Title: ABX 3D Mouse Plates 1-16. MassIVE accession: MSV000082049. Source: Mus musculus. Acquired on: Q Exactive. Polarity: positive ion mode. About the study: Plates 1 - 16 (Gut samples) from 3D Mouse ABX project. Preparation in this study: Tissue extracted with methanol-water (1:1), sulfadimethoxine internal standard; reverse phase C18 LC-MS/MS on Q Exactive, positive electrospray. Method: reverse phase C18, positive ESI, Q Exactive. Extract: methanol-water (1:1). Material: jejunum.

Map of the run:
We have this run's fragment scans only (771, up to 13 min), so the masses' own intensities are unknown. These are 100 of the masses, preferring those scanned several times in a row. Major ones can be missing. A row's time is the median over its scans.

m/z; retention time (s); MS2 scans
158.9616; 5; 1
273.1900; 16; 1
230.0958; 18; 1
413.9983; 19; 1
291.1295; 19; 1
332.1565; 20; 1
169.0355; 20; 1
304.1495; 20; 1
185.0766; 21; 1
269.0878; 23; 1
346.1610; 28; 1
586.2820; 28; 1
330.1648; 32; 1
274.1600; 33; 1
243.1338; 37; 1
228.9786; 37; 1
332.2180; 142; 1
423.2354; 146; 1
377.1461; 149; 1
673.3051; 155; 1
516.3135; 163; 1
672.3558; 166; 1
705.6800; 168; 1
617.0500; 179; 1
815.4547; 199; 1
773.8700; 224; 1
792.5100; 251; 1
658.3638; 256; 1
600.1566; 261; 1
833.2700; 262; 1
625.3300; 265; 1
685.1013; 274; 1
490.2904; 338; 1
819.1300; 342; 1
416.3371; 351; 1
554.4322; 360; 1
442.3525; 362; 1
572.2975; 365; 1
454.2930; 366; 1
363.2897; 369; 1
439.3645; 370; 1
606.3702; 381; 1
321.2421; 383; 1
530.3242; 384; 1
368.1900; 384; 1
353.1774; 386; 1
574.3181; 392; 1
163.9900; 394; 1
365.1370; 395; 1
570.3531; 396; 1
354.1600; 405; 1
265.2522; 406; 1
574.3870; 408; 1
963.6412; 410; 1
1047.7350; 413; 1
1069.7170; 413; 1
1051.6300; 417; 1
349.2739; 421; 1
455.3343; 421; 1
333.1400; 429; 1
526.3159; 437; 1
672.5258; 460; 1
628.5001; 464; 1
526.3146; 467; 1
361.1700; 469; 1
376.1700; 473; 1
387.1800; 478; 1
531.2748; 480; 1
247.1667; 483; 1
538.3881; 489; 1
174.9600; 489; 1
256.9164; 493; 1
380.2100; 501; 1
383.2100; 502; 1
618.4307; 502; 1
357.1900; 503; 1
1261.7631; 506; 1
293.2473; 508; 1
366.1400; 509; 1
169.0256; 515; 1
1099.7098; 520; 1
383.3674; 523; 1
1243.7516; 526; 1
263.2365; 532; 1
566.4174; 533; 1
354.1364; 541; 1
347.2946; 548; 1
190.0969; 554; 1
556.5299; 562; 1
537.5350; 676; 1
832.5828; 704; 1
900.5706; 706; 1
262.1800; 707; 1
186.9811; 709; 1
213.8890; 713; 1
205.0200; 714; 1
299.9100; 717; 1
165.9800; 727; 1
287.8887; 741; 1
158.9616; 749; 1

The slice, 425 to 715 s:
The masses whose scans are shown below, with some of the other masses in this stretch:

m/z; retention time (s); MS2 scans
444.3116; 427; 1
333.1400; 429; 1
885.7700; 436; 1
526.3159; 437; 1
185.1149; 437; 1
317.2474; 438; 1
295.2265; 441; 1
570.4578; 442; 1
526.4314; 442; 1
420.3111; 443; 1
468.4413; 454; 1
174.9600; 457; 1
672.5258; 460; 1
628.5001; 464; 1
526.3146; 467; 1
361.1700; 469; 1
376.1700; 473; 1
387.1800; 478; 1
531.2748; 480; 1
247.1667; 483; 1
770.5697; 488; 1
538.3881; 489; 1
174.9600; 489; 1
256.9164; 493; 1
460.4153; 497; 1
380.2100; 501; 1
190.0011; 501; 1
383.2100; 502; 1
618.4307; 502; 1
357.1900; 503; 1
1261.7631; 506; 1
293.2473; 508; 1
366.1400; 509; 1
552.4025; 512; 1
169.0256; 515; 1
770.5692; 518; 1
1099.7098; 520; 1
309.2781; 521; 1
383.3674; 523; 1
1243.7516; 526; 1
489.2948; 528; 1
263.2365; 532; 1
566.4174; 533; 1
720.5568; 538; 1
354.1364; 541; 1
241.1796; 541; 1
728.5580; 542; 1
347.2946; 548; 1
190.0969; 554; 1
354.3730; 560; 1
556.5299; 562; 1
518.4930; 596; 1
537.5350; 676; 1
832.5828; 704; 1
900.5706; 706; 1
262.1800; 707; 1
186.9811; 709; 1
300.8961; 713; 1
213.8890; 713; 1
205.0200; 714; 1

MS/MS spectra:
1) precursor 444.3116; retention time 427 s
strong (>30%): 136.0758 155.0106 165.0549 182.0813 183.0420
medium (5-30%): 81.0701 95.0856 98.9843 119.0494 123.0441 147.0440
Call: Tentative: FA 18:2 amide of tyrosine (C27H41NO4, [M+H]+). The chain is known only by its carbons and double bonds. Belongs to N-acyl amide.
Peaks:
182.0813 C9H12NO3+
165.0549 C9H9O3+
147.0440 C9H7O2+
136.0758 C8H10NO+
123.0441 C7H7O2+
119.0494 C8H7O+
95.0856 C7H11+
81.0701 C6H9+

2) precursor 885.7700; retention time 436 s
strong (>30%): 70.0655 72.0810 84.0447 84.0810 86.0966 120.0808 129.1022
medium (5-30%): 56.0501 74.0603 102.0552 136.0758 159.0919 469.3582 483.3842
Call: Small ions: 159.0919 C10H11N2+, 136.0758 C8H10NO+, 129.1022 C6H13N2O+, 120.0808 C8H10N+, 102.0552 C4H8NO2+, 86.0966 C5H12N+, 84.0810 C5H10N+, 84.0447 C4H6NO+, 74.0603 C3H8NO+, 72.0810 C4H10N+, 70.0655 C4H8N+, 56.0501 C3H6N+. No confident formula. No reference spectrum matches.

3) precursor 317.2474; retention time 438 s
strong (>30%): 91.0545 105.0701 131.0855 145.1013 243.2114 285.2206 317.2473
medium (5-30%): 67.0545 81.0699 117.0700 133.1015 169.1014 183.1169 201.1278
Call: Composition C21H33O2+; not identified further. Estimated probability 1.00.
Peaks:
317.2473 C21H33O2+ (precursor)
285.2206 C20H29O+ (loss of CH4O)
243.2114 C18H27+ (loss of C3H6O2)
201.1278 C14H17O+
169.1014 C13H13+
145.1013 C11H13+
133.1015 C10H13+
131.0855 C10H11+
117.0700 C9H9+
105.0701 C8H9+
91.0545 C7H7+
81.0699 C6H9+
67.0545 C5H7+

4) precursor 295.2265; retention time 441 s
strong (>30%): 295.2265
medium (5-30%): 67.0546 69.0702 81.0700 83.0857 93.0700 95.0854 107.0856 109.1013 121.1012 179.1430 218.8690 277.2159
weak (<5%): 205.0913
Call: C18H31O3+; most likely C18H30O3 as [M+H]+. No structure assigned. Estimated probability 0.90.
Possible structures for C18H30O3 [M+H]+ (probability):
3,4-Dimethyl-5-pentyl-2-furanheptanoic acid, CCCCCc1oc(CCCCCCC(=O)O)c(C)c1C, p=45%
7-(2-hexyl-5-oxocyclopenten-1-yl)heptanoic acid, CCCCCCC1=C(CCCCCCC(=O)O)C(=O)CC1, p=12%
5-Butyl-3-methyl-2-furannonanoic acid, CCCCc1cc(C)c(CCCCCCCCC(=O)O)o1, p=5%
other, p=38%
Peaks:
295.2265 C18H31O3+ (precursor)
277.2159 C18H29O2+ (loss of H2O)
179.1430 C12H19O+
121.1012 C9H13+
109.1013 C8H13+
107.0856 C8H11+
95.0854 C7H11+
93.0700 C7H9+
83.0857 C6H11+
81.0700 C6H9+
69.0702 C5H9+
67.0546 C5H7+

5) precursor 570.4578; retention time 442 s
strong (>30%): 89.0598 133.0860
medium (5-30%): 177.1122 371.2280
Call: C29H64NO9+; most likely C29H60O9 as [M+NH4]+. No structure assigned. Estimated probability 0.96. Likely class: Organooxygen compounds.
Possible structures for C29H60O9 [M+NH4]+ (probability):
CCCCCCCCCCCC(C)OCCOCCOCCOCCOCCOCCOCCOCCO, p=26%
CCCCCCCCCCCCCOCCOCCOCCOCCOCCOCCOCCOCCO, p=14%
CCCCCCCCCCC(CC)OCCOCCOCCOCCOCCOCCOCCOCCO (in silico), p=4%
CCCCCCC(CCCCCC)OCCOCCOCCOCCOCCOCCOCCOCCO (in silico), p=3%
other, p=53%
Peaks:
371.2280 C16H35O9+
177.1122 C8H17O4+
133.0860 C6H13O3+
89.0598 C4H9O2+

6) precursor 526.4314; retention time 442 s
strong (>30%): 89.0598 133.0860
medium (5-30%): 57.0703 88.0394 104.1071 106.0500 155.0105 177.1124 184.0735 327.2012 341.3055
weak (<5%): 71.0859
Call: C27H60NO8+; most likely C27H56O8 as [M+NH4]+. No structure assigned. Estimated probability 0.95. Likely class: Organooxygen compounds.
Possible structures for C27H56O8 [M+NH4]+ (probability):
CCCCCCCCCCCCCOCCOCCOCCOCCOCCOCCOCCO, p=19%
CCCCCCCCCCCC(C)OCCOCCOCCOCCOCCOCCOCCO (in silico), p=10%
other, p=71%
Peaks:
327.2012 C14H31O8+
71.0859 C5H11+
57.0703 C4H9+

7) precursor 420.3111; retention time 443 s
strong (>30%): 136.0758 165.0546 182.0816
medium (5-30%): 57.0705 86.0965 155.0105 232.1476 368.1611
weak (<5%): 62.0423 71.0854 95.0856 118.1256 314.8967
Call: Tentative: Tyr-C16:0 (C25H41NO4, [M+H]+), CCCCCCCCCCCCCCCC(=O)NC(Cc1ccc(O)cc1)C(=O)O, or a close isomer. Branching and double-bond position are not determined by this spectrum. Compound class: Organic acids and derivatives > Carboxylic acids and derivatives.
Peaks:
182.0816 C9H12NO3+
165.0546 C9H9O3+
136.0758 C8H10NO+
95.0856 C7H11+
71.0854 C5H11+
57.0705 C4H9+

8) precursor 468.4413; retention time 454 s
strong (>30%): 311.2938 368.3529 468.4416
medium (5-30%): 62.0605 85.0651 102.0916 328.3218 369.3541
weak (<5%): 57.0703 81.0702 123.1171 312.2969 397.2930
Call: [M+H]+ of C29H57NO3; probably CCCCCCCCCCCCCCCCCC(=O)OCCN1C(C)(C)CC(O)CC1(C)C or a near isomer. Estimated probability 0.72. Likely class: Fatty Acyls.
Peaks:
468.4416 C29H58NO3+ (precursor)
368.3529 C23H46NO2+
328.3218 C20H42NO2+
311.2938 C20H39O2+
123.1171 C9H15+
102.0916 C5H12NO+
85.0651 C5H9O+
81.0702 C6H9+
62.0605 C2H8NO+
57.0703 C4H9+

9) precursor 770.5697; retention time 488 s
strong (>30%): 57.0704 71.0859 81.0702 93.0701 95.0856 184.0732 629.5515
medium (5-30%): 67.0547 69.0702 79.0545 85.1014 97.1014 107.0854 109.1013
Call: Composition C43H81NO8P+; not identified further. Estimated probability 1.00. Likely class: Glycerophospholipids.
Peaks:
629.5515 C41H73O4+
184.0732 C5H15NO4P+
109.1013 C8H13+
107.0854 C8H11+
97.1014 C7H13+
95.0856 C7H11+
93.0701 C7H9+
85.1014 C6H13+
81.0702 C6H9+
79.0545 C6H7+
71.0859 C5H11+
69.0702 C5H9+
67.0547 C5H7+
57.0704 C4H9+

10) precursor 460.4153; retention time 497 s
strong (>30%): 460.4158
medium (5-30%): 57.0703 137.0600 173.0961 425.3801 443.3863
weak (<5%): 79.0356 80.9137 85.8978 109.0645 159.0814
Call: Composition C30H54NO2+; not identified further. Estimated probability 0.94.
Peaks:
460.4158 C30H54NO2+ (precursor)
425.3801 C30H49O+ (loss of H2O + NH3)
173.0961 C12H13O+
159.0814 C11H11O+
137.0600 C8H9O2+
109.0645 C7H9O+
57.0703 C4H9+

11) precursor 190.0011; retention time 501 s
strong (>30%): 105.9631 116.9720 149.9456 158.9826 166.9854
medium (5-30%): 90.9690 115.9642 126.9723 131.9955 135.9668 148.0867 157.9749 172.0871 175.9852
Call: Likely inorganic or metal-containing ion. This scan alone may not settle the call. Estimated probability 0.51.

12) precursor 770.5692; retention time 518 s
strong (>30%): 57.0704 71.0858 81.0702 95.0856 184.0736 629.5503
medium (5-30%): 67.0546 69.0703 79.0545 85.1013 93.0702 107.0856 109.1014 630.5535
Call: Composition C43H81NO8P+; not identified further. Estimated probability 1.00. Likely class: Glycerophospholipids.
Peaks:
629.5503 C41H73O4+
184.0736 C5H15NO4P+
109.1014 C8H13+
107.0856 C8H11+
95.0856 C7H11+
93.0702 C7H9+
85.1013 C6H13+
81.0702 C6H9+
79.0545 C6H7+
71.0858 C5H11+
69.0703 C5H9+
67.0546 C5H7+
57.0704 C4H9+

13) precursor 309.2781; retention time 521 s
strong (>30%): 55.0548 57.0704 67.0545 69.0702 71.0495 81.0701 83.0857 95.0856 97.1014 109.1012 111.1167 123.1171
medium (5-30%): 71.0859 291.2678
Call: Composition C20H37O2+; not identified further. Estimated probability 1.00. Likely class: Fatty Acyls.
Peaks:
291.2678 C20H35O+ (loss of H2O)
123.1171 C9H15+
111.1167 C8H15+
109.1012 C8H13+
97.1014 C7H13+
95.0856 C7H11+
83.0857 C6H11+
81.0701 C6H9+
71.0859 C5H11+
71.0495 C4H7O+
69.0702 C5H9+
67.0545 C5H7+
57.0704 C4H9+
55.0548 C4H7+

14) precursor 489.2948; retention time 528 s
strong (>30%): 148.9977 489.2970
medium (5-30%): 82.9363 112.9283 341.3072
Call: Best ion formula, uncertain: C27H41N2O6+. This scan alone may not settle the call. Estimated probability 0.70.
Peaks:
489.2970 C27H41N2O6+ (precursor)
341.3072 C24H39N+•

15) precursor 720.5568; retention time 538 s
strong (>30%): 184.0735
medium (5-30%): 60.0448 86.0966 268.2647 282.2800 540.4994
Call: Level 3: PC 31:0 | C39H78NO8P | [M+H]+.
Peaks:
540.4994 C33H66NO4+
282.2800 C18H36NO+
268.2647 C17H34NO+
184.0735 C5H15NO4P+
86.0966 C5H12N+
60.0448 C2H6NO+

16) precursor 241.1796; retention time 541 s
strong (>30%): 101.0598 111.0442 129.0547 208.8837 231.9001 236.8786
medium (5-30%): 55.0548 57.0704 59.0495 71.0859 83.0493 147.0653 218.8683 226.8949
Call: Composition C14H25O3+; not identified further. This ion alone may not settle the call. Estimated probability 0.98.
Peaks:
129.0547 C6H9O3+
111.0442 C6H7O2+
101.0598 C5H9O2+
83.0493 C5H7O+
71.0859 C5H11+
59.0495 C3H7O+
57.0704 C4H9+
55.0548 C4H7+

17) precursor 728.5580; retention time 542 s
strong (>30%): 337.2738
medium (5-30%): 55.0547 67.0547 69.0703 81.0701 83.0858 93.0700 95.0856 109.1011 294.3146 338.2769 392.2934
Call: Composition C41H79NO7P+; not identified further. Estimated probability 1.00. Likely class: Glycerophospholipids.
Peaks:
337.2738 C21H37O3+
294.3146 C20H40N+
109.1011 C8H13+
95.0856 C7H11+
93.0700 C7H9+
83.0858 C6H11+
81.0701 C6H9+
69.0703 C5H9+
67.0547 C5H7+
55.0547 C4H7+

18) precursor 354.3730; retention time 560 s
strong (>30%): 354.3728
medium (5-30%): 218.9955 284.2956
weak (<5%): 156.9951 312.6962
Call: Best ion formula, uncertain: C23H48NO+.

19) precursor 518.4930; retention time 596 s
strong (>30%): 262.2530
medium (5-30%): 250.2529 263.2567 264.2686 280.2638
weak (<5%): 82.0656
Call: Composition C34H64NO2+; not identified further. Estimated probability 1.00. Likely class: Sphingolipids.
Peaks:
280.2638 C18H34NO+
264.2686 C18H34N+
262.2530 C18H32N+
250.2529 C17H32N+
82.0656 C5H8N+

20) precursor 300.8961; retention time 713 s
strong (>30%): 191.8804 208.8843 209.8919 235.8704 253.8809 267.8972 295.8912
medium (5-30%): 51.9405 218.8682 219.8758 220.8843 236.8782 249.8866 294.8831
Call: Likely inorganic or metal-containing ion. Estimated probability 0.80.

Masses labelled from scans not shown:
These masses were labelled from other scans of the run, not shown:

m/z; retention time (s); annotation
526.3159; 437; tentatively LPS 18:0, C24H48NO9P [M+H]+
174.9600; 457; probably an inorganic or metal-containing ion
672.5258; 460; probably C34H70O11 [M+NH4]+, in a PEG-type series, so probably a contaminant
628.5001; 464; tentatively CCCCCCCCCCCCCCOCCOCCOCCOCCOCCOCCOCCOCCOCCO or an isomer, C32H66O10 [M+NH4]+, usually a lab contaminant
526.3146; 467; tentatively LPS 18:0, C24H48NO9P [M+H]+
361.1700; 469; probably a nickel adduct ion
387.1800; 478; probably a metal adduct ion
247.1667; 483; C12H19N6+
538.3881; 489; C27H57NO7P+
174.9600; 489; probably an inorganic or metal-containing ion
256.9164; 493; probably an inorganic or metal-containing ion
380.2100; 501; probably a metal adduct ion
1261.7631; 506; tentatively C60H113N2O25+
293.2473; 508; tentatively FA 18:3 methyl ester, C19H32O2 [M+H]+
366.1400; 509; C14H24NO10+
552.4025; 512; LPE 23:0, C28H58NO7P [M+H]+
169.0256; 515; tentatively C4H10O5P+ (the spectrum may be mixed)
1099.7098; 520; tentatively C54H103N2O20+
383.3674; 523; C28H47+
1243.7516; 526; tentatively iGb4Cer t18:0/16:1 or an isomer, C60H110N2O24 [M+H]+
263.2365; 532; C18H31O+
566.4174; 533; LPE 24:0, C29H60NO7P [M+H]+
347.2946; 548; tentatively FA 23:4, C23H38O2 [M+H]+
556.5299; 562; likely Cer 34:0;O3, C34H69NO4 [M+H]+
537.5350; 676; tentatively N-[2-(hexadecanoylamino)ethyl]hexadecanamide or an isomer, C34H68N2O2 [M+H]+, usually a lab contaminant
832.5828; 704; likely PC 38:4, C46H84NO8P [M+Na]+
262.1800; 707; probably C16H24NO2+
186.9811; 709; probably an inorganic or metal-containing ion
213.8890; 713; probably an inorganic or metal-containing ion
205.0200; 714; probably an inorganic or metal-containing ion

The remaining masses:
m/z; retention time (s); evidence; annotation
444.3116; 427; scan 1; tentatively FA 18:2 amide of tyrosine or an isomer, C27H41NO4 [M+H]+
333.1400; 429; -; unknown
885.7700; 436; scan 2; unknown
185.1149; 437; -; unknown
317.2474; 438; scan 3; C21H33O2+
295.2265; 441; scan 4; probably C18H30O3 [M+H]+
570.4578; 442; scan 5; probably C29H60O9 [M+NH4]+
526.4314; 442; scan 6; probably C27H56O8 [M+NH4]+
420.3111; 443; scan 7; tentatively Tyr-C16:0 or an isomer, C25H41NO4 [M+H]+
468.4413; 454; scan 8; likely CCCCCCCCCCCCCCCCCC(=O)OCCN1C(C)(C)CC(O)CC1(C)C or an isomer, C29H57NO3 [M+H]+, usually a lab contaminant
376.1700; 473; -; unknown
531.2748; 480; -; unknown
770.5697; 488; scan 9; C43H81NO8P+
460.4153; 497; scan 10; C30H54NO2+
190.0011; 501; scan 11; probably an inorganic or metal-containing ion
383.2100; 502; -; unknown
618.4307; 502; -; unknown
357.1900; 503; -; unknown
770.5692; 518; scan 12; C43H81NO8P+
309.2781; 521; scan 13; C20H37O2+
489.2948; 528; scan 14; tentatively C27H41N2O6+
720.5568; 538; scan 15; PC 31:0, C39H78NO8P [M+H]+
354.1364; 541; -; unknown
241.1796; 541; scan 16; probably C14H25O3+
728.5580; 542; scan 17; C41H79NO7P+
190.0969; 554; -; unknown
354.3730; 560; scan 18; tentatively C23H48NO+
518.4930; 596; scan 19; C34H64NO2+
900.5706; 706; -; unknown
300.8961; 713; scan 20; probably an inorganic or metal-containing ion